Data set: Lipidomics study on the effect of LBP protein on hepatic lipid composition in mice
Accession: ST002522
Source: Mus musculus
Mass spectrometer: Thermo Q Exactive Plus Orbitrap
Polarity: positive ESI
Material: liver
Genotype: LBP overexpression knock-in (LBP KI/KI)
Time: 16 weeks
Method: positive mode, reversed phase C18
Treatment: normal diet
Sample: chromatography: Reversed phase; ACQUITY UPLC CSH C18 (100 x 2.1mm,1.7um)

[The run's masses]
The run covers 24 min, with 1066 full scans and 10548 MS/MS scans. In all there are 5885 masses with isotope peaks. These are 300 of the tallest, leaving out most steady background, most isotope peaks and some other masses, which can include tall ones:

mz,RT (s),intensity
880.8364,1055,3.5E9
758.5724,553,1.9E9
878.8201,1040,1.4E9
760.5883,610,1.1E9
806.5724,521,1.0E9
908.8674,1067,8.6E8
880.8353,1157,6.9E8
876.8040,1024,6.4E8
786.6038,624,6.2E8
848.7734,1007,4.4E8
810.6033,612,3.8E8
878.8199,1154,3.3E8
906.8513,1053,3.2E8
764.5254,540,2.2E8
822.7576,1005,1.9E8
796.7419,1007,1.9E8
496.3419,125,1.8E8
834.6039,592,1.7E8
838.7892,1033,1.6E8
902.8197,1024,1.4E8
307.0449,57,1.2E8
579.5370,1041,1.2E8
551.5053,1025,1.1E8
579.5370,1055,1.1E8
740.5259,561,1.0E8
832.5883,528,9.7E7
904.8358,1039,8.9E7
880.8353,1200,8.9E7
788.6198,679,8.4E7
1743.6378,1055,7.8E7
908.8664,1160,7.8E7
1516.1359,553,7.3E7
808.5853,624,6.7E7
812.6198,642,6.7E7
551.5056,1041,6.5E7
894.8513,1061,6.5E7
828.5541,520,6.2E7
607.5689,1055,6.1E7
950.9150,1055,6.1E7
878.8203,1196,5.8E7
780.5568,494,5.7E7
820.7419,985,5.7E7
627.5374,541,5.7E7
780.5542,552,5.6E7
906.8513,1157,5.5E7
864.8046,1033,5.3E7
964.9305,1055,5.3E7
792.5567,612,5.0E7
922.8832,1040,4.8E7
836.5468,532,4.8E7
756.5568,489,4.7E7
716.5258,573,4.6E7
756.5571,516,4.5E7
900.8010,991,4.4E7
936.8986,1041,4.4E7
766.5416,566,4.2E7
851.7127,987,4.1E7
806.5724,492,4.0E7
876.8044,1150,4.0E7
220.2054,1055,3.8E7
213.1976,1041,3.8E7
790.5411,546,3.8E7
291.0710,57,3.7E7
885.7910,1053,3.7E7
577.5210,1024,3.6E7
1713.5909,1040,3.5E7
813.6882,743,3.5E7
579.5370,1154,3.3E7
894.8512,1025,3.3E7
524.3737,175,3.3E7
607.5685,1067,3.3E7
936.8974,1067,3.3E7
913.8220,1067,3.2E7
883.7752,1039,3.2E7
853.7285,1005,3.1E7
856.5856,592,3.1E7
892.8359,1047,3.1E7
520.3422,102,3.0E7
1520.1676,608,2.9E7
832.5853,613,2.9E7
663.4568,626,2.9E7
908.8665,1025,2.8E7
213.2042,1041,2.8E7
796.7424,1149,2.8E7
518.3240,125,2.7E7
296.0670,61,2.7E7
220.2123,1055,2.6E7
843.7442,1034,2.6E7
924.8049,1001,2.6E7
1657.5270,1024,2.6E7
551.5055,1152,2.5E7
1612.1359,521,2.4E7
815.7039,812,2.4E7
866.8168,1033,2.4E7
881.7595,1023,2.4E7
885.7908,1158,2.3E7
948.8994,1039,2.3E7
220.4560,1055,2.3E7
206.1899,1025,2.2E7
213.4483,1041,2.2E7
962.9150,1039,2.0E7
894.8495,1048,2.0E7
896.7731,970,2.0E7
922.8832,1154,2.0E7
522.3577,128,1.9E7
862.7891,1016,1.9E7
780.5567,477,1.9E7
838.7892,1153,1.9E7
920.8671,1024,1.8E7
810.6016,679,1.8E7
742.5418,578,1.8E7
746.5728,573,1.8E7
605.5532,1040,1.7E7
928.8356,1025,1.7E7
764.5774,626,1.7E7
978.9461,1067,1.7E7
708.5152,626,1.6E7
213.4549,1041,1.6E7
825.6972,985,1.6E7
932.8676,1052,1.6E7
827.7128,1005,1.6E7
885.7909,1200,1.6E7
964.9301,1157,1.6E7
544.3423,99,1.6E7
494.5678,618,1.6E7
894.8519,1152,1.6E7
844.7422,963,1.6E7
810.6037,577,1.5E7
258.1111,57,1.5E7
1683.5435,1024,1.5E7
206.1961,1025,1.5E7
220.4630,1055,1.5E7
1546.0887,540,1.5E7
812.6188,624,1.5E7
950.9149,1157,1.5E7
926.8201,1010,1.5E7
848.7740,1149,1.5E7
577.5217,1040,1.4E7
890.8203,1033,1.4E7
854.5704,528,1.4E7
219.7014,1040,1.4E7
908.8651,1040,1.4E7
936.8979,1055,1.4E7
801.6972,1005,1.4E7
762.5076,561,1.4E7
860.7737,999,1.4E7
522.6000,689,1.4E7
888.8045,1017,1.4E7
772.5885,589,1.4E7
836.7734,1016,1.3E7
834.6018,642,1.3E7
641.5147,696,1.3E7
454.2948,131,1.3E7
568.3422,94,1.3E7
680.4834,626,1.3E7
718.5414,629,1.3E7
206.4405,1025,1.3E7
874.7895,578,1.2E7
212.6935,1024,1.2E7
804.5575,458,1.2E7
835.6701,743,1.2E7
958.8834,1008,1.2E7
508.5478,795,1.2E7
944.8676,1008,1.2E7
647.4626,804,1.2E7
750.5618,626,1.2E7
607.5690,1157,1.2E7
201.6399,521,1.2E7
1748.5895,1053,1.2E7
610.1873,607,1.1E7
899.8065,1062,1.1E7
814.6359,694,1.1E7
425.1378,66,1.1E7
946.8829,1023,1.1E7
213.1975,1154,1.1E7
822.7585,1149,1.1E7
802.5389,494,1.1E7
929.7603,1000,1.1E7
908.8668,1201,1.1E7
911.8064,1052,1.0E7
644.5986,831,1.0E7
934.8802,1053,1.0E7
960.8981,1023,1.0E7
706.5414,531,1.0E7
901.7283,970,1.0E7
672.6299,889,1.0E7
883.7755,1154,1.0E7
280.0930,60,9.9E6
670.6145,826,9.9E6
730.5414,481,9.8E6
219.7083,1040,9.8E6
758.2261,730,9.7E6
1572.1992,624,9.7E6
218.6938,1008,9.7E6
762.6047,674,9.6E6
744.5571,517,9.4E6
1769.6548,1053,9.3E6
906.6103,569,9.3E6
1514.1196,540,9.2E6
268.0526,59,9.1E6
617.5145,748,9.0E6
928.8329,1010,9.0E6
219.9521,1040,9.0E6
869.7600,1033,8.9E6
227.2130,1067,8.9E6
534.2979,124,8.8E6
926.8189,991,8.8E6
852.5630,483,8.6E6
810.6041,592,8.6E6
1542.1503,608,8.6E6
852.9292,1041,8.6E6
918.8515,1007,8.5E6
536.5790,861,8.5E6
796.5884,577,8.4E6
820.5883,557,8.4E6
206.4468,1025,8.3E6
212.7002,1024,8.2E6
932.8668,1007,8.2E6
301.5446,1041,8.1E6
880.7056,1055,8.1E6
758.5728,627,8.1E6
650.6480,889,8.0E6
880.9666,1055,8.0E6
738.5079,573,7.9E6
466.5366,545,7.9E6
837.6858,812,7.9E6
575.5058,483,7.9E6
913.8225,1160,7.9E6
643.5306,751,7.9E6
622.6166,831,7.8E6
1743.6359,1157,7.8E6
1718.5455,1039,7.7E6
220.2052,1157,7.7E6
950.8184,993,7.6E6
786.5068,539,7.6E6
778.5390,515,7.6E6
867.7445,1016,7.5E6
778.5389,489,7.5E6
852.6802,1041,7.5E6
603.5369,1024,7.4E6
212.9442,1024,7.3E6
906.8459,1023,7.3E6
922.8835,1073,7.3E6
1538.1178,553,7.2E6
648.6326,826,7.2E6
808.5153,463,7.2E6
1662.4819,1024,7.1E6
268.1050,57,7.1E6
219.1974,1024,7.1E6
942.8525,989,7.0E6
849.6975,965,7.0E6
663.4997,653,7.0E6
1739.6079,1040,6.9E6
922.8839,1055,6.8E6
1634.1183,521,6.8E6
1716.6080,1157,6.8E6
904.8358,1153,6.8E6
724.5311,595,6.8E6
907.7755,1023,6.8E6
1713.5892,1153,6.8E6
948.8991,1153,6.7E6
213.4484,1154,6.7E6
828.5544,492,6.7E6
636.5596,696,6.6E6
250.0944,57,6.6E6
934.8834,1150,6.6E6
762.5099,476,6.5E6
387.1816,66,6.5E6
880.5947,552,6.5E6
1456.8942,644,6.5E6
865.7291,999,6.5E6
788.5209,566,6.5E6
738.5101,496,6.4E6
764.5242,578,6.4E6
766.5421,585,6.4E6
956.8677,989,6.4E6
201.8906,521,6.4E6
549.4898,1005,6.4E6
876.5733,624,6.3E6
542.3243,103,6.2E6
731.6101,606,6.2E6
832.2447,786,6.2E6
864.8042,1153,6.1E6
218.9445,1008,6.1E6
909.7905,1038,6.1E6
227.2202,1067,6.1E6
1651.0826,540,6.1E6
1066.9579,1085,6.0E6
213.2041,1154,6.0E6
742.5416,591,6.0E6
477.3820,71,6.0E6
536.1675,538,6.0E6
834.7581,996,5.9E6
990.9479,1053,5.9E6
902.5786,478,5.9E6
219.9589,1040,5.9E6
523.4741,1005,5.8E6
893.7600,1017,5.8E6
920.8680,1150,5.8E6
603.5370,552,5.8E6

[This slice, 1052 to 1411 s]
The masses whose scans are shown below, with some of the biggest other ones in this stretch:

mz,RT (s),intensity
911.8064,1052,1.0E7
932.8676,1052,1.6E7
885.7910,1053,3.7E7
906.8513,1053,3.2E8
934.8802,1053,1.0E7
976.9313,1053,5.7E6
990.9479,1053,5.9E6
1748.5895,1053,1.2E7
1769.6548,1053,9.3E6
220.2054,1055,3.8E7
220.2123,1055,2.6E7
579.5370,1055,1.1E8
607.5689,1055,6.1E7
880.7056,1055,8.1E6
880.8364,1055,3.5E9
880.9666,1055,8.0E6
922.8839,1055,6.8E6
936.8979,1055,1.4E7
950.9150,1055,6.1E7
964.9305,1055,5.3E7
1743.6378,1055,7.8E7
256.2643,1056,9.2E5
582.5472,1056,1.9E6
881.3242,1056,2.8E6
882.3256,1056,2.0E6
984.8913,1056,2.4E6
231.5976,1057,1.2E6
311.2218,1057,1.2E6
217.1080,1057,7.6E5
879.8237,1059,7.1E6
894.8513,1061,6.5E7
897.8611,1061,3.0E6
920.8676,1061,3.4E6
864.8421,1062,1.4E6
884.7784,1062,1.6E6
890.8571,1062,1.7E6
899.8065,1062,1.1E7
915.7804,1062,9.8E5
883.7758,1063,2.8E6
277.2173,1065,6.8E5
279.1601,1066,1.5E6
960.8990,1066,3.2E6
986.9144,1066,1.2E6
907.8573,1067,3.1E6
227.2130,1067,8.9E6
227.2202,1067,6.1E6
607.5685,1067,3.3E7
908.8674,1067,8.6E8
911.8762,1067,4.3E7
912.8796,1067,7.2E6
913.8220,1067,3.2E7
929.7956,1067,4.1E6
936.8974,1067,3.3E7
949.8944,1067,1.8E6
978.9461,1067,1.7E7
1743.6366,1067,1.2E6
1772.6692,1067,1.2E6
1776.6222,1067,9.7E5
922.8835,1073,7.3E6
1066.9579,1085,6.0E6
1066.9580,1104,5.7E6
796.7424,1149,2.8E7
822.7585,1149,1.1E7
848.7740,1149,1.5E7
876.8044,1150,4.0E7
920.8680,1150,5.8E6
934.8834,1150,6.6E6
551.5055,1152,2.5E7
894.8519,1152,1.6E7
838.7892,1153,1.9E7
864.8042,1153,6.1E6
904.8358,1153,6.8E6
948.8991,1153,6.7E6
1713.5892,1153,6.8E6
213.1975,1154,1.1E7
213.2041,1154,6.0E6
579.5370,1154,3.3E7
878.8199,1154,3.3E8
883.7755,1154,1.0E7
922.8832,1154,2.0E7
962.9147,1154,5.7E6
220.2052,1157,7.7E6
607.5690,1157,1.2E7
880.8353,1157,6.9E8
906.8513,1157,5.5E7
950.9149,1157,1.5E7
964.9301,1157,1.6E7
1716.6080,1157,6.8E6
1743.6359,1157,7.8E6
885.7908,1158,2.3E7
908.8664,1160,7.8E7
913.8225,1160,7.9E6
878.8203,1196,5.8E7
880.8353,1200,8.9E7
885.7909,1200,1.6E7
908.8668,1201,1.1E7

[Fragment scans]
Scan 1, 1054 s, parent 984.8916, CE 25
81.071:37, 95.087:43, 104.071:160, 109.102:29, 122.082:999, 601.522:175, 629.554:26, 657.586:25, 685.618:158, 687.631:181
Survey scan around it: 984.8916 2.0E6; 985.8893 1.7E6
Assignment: Best ion formula, uncertain: C63H116NO6+. What was isolated is the M+2 isotope of that ion. Estimated probability 0.56.

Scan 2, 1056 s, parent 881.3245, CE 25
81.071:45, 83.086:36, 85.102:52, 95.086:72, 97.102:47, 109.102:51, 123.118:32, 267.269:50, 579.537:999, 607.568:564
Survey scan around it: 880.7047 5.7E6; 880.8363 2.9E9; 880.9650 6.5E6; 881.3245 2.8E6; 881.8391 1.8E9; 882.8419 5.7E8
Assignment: By mass alone: 109.102 C8H13+, 95.086 C7H11+, 85.102 C6H13+. The spectrum may be mixed.

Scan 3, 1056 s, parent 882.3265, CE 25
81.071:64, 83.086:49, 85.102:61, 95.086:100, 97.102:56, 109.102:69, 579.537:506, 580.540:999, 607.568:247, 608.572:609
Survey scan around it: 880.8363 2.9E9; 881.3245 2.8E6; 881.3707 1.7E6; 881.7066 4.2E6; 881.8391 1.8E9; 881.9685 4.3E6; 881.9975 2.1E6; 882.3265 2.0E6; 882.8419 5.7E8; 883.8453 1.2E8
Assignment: By mass alone: 109.102 C8H13+, 97.102 C7H13+, 95.086 C7H11+, 85.102 C6H13+, 81.071 C6H9+. The spectrum may be mixed.

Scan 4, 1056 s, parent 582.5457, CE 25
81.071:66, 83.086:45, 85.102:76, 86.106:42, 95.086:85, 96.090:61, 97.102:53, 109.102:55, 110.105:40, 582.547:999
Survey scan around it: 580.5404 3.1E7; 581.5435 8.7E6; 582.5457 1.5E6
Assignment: By mass alone: 109.102 C8H13+, 97.102 C7H13+, 95.086 C7H11+, 85.102 C6H13+, 83.086 C6H11+, 81.071 C6H9+.

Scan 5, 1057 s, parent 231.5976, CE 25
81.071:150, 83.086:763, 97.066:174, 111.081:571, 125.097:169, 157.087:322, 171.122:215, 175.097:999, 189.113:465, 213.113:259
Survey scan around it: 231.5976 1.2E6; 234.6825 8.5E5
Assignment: No confident match or formula.

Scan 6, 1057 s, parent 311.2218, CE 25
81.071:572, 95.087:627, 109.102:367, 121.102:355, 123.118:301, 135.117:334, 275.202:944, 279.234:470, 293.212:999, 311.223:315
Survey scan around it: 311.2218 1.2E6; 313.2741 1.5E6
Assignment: The ion is C18H31O4+. Estimated probability 1.00.
Assigned peaks:
81.071 C6H9+
95.087 C7H11+
109.102 C8H13+
121.102 C9H13+
123.118 C9H15+
135.117 C10H15+
311.223 C18H31O4+ precursor

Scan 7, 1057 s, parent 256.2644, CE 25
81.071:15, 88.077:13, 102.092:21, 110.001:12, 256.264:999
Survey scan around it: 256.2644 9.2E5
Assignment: C16H34NO+; most likely C16H33NO as [M+H]+. No structure assigned. Estimated probability 0.82.
Assigned peaks:
81.071 C6H9+
88.077 C4H10NO+
102.092 C5H12NO+
256.264 C16H34NO+ precursor
Ranked candidates for C16H33NO [M+H]+:
0.38 Palmitamide, CCCCCCCCCCCCCCCC(N)=O
0.62 none of these

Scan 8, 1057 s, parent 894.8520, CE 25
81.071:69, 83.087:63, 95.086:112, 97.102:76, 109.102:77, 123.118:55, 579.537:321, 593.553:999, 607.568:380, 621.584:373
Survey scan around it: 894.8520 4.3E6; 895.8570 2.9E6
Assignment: Level 3: TG 53:0 | C56H108O6 | [M+NH4]+.
Assigned peaks:
81.071 C6H9+
83.087 C6H11+
95.086 C7H11+
97.102 C7H13+
109.102 C8H13+
123.118 C9H15+
621.584 C40H77O4+

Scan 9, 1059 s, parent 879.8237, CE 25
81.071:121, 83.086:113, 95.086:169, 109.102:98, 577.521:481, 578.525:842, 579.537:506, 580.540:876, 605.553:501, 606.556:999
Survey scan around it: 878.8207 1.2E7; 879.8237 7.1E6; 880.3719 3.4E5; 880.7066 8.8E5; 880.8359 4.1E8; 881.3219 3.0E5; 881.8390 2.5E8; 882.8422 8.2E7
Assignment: The ion is C55H108NO6+. What was isolated is the M+1 isotope of that ion.

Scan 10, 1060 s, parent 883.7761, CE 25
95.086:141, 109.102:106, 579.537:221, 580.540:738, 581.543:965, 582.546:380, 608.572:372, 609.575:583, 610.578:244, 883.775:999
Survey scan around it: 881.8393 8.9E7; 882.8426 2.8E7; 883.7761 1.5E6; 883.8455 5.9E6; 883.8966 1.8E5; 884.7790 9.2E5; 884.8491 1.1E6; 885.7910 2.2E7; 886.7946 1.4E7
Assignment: Best ion formula, uncertain: C55H104NaO6+. The spectrum may be mixed.

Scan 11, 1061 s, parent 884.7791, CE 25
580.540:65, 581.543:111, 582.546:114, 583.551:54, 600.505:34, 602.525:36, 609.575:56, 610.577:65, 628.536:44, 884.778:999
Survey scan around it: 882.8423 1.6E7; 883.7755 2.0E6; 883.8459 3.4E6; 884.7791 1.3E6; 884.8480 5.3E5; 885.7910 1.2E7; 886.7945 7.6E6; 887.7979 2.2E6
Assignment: Best ion formula, uncertain: C55H104NaO6+. What was isolated is the M+1 isotope of that ion.

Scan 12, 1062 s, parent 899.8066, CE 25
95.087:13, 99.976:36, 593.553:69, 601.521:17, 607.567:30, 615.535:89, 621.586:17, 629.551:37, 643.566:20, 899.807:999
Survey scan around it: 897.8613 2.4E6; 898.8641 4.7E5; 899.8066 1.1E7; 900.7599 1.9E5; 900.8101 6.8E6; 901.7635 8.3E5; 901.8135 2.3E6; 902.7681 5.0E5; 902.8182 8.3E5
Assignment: Appears at about the same time as scan 8, and the two masses fit one molecule, C56H108O6, as [M+NH4]+ there and [M+Na]+ here. The ion is then C56H108NaO6+.
Assigned peaks:
95.087 C7H11+
601.521 C37H70NaO4+
607.567 C37H76NaO4+
629.551 C39H74NaO4+
899.807 C56H108NaO6+ precursor

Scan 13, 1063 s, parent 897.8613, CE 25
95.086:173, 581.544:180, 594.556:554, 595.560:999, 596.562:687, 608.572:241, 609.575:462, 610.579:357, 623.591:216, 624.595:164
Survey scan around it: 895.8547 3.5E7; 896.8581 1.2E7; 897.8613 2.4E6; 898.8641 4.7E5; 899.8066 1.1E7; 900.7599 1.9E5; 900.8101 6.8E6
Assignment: The ion is C55H113N2O6+. Another ion of the same compound would help confirm this. Estimated probability 0.96.
Assigned peaks:
95.086 C7H11+

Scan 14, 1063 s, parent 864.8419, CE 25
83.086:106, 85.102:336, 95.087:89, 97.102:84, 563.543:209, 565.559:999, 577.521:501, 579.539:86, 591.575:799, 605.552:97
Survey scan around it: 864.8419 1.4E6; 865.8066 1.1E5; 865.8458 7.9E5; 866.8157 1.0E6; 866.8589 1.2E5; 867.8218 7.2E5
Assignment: C55H110NO5+; most likely C55H106O5 as [M+NH4]+. No structure assigned. Estimated probability 0.99.
Assigned peaks:
83.086 C6H11+
85.102 C6H13+
95.087 C7H11+
97.102 C7H13+
563.543 C37H71O3+
565.559 C37H73O3+
579.539 C37H71O4+
591.575 C39H75O3+

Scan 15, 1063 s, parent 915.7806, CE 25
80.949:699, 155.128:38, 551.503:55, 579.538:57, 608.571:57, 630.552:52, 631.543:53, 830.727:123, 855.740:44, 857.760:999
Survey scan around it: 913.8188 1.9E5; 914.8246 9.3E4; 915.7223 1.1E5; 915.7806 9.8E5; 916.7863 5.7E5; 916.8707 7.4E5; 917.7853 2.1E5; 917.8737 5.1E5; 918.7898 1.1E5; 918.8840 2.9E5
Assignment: Appears at about the same time as scan 8, and together they fit one molecule, C56H108O6, as [M+NH4]+ there and [M+K]+ here. The ion is then C56H108KO6+.

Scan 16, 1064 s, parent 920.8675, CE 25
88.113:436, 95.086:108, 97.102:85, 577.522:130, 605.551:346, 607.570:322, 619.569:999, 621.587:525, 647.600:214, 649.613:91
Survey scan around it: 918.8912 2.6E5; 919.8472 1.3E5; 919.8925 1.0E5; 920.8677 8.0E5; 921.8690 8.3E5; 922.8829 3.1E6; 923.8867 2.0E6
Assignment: The ion is C58H114NO6+. Estimated probability 0.99.
Assigned peaks:
95.086 C7H11+
97.102 C7H13+
577.522 C37H69O4+
607.570 C39H75O4+
619.569 C40H75O4+
621.587 C40H77O4+

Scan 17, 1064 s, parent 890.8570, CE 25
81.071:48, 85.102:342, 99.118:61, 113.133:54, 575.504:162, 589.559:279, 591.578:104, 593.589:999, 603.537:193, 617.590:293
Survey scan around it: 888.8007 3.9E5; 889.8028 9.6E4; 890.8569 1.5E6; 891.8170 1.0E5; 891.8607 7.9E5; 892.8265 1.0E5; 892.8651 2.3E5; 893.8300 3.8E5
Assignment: The ion is C57H112NO5+.

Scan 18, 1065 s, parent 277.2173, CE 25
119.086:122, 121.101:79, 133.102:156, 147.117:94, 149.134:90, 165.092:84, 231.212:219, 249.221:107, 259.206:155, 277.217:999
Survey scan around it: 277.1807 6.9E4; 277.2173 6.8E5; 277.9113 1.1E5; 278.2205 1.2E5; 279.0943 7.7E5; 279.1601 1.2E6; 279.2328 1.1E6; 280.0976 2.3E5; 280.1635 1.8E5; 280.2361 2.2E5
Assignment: Losses from the precursor: CH2O2 to 231.212. By mass alone: 149.134 C11H17+, 133.102 C10H13+, 119.086 C9H11+.

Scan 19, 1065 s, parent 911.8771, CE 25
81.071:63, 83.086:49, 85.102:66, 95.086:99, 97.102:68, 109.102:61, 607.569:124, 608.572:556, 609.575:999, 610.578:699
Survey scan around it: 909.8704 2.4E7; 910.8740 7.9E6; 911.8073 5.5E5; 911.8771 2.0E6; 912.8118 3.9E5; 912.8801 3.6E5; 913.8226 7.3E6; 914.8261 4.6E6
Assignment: The ion is C56H115N2O6+. Another ion of the same compound would help confirm this.

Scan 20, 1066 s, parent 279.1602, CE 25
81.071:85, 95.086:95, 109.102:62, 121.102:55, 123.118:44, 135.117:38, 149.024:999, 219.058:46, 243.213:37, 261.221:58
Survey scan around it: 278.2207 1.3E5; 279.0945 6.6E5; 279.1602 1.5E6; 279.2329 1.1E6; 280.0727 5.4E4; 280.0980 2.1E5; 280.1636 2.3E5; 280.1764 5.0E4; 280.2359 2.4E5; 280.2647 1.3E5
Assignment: C16H23O4+; most likely C16H22O4 as [M+H]+. No structure assigned. Estimated probability 0.95. Likely class: Benzene and substituted derivatives. The spectrum may be mixed.
Assigned peaks:
81.071 C6H9+
95.086 C7H11+
109.102 C8H13+
121.102 C9H13+
123.118 C9H15+
149.024 C8H5O3+

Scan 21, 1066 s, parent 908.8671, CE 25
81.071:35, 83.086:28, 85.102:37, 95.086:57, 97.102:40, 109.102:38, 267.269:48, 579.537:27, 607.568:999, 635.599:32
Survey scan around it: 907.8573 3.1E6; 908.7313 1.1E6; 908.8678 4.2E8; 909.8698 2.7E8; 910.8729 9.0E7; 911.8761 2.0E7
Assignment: triacylglycerol; TG 54:0; C57H110O6; [M+NH4]+. Sum composition; the individual chains are not resolved.
Assigned peaks:
95.086 C7H11+
97.102 C7H13+

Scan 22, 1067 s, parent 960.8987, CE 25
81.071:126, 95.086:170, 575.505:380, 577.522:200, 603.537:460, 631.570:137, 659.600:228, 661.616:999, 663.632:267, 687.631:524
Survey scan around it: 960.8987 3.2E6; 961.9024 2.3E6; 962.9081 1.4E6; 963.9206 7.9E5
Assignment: triacylglycerol; TG 58:2; C61H114O6; [M+NH4]+.
Assigned peaks:
81.071 C6H9+
95.086 C7H11+
577.522 C37H69O4+
603.537 C39H71O4+
631.570 C41H75O4+
661.616 C43H81O4+
663.632 C43H83O4+

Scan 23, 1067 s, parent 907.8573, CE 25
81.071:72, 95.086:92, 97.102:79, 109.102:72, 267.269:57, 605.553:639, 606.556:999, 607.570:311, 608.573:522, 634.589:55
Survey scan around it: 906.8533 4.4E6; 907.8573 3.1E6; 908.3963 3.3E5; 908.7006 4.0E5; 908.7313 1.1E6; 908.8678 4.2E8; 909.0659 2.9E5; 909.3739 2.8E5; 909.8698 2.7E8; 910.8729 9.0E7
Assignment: The ion is C57H112NO6+. What was isolated is the M+1 isotope of that ion.

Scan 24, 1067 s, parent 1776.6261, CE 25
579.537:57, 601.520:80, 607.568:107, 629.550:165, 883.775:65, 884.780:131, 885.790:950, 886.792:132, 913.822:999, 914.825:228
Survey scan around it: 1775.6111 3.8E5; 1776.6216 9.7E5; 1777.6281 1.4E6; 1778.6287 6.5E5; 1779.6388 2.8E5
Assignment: The ion is C112H216NaO12+. Another ion of the same compound would help confirm this. Much of the strong signal is not assigned to this ion.

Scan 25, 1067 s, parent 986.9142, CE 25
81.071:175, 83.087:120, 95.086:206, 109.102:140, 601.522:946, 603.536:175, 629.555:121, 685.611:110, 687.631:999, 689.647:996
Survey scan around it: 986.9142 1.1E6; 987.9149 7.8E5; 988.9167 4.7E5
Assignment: The ion is C63H120NO6+.

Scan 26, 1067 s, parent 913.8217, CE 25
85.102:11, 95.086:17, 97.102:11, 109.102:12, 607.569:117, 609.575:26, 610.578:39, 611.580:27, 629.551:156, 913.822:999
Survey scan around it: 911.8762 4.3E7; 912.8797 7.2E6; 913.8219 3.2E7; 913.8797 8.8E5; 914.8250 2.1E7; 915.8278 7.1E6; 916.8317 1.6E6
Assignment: Comes out with scan 21, and together they fit one molecule, C57H110O6, as [M+NH4]+ there and [M+Na]+ here. That would make the ion C57H110NaO6+.
Assigned peaks:
85.102 C6H13+
95.086 C7H11+
97.102 C7H13+
109.102 C8H13+
607.569 C37H76NaO4+
611.580 C40H76NaO2+
629.551 C39H74NaO4+
913.822 C57H110NaO6+ precursor

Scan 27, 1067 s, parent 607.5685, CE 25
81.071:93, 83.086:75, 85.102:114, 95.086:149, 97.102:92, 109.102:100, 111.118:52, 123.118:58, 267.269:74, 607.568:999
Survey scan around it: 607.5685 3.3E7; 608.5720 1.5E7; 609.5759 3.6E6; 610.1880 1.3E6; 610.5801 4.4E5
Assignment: The ion is C39H75O4+. Estimated probability 1.00. Likely class: Glycerolipids.
Assigned peaks:
81.071 C6H9+
83.086 C6H11+
85.102 C6H13+
95.086 C7H11+
97.102 C7H13+
109.102 C8H13+
111.118 C8H15+
123.118 C9H15+
607.568 C39H75O4+ precursor

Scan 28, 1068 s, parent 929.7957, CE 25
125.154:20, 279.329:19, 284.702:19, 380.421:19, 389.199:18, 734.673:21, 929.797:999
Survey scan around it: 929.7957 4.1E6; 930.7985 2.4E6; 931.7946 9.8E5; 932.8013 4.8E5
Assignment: Appears at about the same time as scan 21, and together they fit one molecule, C57H110O6, as [M+NH4]+ there and [M+K]+ here. So this ion is probably C57H110KO6+.

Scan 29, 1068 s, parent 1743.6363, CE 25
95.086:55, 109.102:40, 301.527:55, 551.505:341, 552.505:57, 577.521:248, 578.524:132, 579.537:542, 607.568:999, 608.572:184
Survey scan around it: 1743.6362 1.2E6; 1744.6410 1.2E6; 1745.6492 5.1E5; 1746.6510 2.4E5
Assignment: The ion is C110H216NO12+. Another ion of the same compound would help confirm this. Much of the strong signal is not assigned to this ion.

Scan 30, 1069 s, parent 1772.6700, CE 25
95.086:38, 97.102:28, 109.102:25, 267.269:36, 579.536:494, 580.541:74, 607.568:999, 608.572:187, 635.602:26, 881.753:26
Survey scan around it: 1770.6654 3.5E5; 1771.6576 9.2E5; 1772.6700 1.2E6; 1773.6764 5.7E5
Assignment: Best ion formula, uncertain: C114H220NaO10+. Another ion of the same compound would help confirm this. Much of the strong signal is not assigned to this ion.

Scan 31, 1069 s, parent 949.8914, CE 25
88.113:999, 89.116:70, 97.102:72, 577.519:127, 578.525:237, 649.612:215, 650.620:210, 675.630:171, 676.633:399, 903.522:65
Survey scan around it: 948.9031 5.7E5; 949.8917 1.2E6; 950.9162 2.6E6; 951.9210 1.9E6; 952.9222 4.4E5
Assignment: The ion is C59H117N2O6+. Another ion of the same compound would help confirm this. Estimated probability 0.98.
Assigned peaks:
88.113 C5H14N+
97.102 C7H13+
577.519 C32H69N2O6+
675.630 C39H83N2O6+

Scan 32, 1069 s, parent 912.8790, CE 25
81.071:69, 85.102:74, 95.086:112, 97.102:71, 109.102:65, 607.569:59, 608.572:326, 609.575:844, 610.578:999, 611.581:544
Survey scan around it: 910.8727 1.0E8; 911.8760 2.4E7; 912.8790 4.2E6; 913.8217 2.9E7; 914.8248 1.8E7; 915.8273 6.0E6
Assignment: By mass alone: 109.102 C8H13+, 97.102 C7H13+, 95.086 C7H11+, 85.102 C6H13+, 81.071 C6H9+.

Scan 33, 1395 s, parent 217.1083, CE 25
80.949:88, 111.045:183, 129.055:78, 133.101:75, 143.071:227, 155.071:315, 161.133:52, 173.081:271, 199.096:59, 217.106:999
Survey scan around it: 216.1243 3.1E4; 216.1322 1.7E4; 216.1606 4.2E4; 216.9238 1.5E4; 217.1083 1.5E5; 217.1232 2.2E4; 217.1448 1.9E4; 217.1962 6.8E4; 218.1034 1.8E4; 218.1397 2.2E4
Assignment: By mass alone: 143.071 C7H11O3+, 111.045 C6H7O2+. The spectrum may be mixed.

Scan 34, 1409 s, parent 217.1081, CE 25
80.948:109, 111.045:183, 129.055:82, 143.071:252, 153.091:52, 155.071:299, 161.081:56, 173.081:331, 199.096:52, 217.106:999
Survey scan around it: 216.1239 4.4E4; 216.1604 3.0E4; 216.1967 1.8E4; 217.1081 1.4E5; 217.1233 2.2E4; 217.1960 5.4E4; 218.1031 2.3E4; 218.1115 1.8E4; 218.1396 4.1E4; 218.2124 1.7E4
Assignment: By mass alone: 111.045 C6H7O2+. The spectrum may be mixed.

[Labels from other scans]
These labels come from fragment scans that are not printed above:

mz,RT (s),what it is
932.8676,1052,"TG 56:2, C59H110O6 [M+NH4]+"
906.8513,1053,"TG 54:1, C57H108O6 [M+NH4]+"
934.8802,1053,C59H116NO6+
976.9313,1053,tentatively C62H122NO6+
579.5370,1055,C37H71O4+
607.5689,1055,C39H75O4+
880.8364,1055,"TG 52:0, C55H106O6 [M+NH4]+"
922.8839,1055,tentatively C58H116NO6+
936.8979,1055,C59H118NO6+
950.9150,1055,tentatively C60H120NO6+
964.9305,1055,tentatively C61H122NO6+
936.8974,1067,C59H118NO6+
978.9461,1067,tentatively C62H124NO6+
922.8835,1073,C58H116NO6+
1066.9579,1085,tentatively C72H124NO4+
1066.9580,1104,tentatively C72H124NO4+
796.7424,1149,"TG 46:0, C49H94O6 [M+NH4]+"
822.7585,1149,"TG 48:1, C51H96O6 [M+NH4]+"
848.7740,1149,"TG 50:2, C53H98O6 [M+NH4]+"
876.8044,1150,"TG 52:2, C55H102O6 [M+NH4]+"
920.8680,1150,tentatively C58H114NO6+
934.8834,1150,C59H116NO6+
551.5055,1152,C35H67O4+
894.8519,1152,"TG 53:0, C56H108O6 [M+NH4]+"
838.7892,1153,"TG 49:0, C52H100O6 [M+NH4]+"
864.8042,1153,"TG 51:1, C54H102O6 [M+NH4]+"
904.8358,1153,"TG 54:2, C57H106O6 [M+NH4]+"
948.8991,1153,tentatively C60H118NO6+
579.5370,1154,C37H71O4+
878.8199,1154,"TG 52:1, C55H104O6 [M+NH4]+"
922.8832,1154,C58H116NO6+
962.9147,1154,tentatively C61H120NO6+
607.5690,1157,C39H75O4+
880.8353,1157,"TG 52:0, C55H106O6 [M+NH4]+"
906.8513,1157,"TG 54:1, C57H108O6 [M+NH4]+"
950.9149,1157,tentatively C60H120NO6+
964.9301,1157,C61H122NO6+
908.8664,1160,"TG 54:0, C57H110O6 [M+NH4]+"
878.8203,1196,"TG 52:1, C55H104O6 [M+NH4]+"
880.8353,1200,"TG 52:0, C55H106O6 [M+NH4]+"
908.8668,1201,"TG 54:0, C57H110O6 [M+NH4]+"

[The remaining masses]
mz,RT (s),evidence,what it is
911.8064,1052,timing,probably [M+Na]+ of the molecule that gives 906.8513 (TG 54:1)
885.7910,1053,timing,probably [M+Na]+ of the molecule that gives 880.8364 (TG 52:0)
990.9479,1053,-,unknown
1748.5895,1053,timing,probably [2M+Na]+ of the molecule that gives 880.8364 (TG 52:0)
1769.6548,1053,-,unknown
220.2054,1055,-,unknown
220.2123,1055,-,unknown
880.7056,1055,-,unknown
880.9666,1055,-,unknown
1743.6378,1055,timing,probably [2M+NH4]+ of the molecule that gives 880.8364 (TG 52:0)
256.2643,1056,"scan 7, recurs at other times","probably C16H33NO [M+H]+ (perhaps background, or a peak's tail)"
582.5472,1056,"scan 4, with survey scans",probably an isotope peak of 579.5370
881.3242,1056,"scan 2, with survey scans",probably an isotope peak of 880.9962
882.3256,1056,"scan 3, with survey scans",probably an isotope peak of 881.9978
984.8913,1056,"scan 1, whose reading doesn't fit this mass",unknown
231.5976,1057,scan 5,unknown
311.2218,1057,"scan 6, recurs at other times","C18H31O4+ (perhaps background, or a peak's tail)"
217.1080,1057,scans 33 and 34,unknown
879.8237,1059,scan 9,perhaps an isotope peak of C55H108NO6+
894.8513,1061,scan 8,"TG 53:0, C56H108O6 [M+NH4]+"
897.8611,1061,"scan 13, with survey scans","probably an isotope peak of 894.8513, and not the ion that its scan alone suggests"
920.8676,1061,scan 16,C58H114NO6+
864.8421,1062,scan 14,probably C55H106O5 [M+NH4]+
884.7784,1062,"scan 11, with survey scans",probably an isotope peak of 883.7758
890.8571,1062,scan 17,probably C57H112NO5+
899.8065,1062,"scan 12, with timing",probably [M+Na]+ of the molecule that gives 894.8513 (TG 53:0)
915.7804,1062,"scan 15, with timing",probably [M+K]+ of the molecule that gives 894.8513 (TG 53:0)
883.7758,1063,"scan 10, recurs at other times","tentatively C55H104NaO6+ (the spectrum may be mixed) (perhaps background, or a peak's tail)"
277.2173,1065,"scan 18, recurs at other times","unknown (perhaps background, or a peak's tail)"
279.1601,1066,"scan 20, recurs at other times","probably C16H22O4 [M+H]+ (the spectrum may be mixed) (perhaps background, or a peak's tail)"
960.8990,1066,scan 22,"TG 58:2, C61H114O6 [M+NH4]+"
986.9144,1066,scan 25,probably C63H120NO6+
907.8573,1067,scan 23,perhaps an isotope peak of C57H112NO6+
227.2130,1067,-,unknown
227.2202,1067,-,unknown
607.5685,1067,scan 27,C39H75O4+
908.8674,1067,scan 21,"TG 54:0, C57H110O6 [M+NH4]+"
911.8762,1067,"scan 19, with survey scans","probably an isotope peak of 908.8674, and not the ion that its scan alone suggests"
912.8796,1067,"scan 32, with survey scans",probably an isotope peak of 908.8674
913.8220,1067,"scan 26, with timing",probably [M+Na]+ of the molecule that gives 908.8674 (TG 54:0)
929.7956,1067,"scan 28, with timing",probably [M+K]+ of the molecule that gives 908.8674 (TG 54:0)
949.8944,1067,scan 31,probably C59H117N2O6+
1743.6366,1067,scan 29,probably C110H216NO12+ (the spectrum may be mixed)
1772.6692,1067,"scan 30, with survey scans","probably an isotope peak of 1771.6631, and not the ion that its scan alone suggests"
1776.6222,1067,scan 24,probably C112H216NaO12+ (the spectrum may be mixed)
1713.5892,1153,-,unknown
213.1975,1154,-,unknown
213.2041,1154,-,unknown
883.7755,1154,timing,probably [M+Na]+ of the molecule that gives 878.8199 (TG 52:1)
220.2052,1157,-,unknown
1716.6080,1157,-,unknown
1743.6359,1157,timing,probably [2M+NH4]+ of the molecule that gives 880.8353 (TG 52:0)
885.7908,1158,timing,probably [M+Na]+ of the molecule that gives 880.8353 (TG 52:0)
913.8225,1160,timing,probably [M+Na]+ of the molecule that gives 908.8664 (TG 54:0)
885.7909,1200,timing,probably [M+Na]+ of the molecule that gives 880.8353 (TG 52:0)

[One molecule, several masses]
- At 1053 s, 2 masses probably come from one molecule, TG 54:1 (C57H108O6): 906.8513 [M+NH4]+ and 911.8064 [M+Na]+.
- At 1055 s, 4 masses probably come from one molecule, TG 52:0 (C55H106O6): 880.8364 [M+NH4]+, 885.7910 [M+Na]+, 1748.5895 [2M+Na]+ and 1743.6378 [2M+NH4]+.
- At 1061 s, 3 masses probably come from one molecule, TG 53:0 (C56H108O6): 894.8513 [M+NH4]+, 899.8065 [M+Na]+ and 915.7804 [M+K]+.
- At 1067 s, 3 masses probably come from one molecule, TG 54:0 (C57H110O6): 908.8674 [M+NH4]+, 913.8220 [M+Na]+ and 929.7956 [M+K]+.
- At 1154 s, 2 masses probably come from one molecule, TG 52:1 (C55H104O6): 878.8199 [M+NH4]+ and 883.7755 [M+Na]+.
- At 1157 s, 3 masses probably come from one molecule, TG 52:0 (C55H106O6): 880.8353 [M+NH4]+, 885.7908 [M+Na]+ and 1743.6359 [2M+NH4]+.
- At 1160 s, 2 masses probably come from one molecule, TG 54:0 (C57H110O6): 908.8664 [M+NH4]+ and 913.8225 [M+Na]+.
- At 1200 s, 2 masses probably come from one molecule, TG 52:0 (C55H106O6): 880.8353 [M+NH4]+ and 885.7909 [M+Na]+.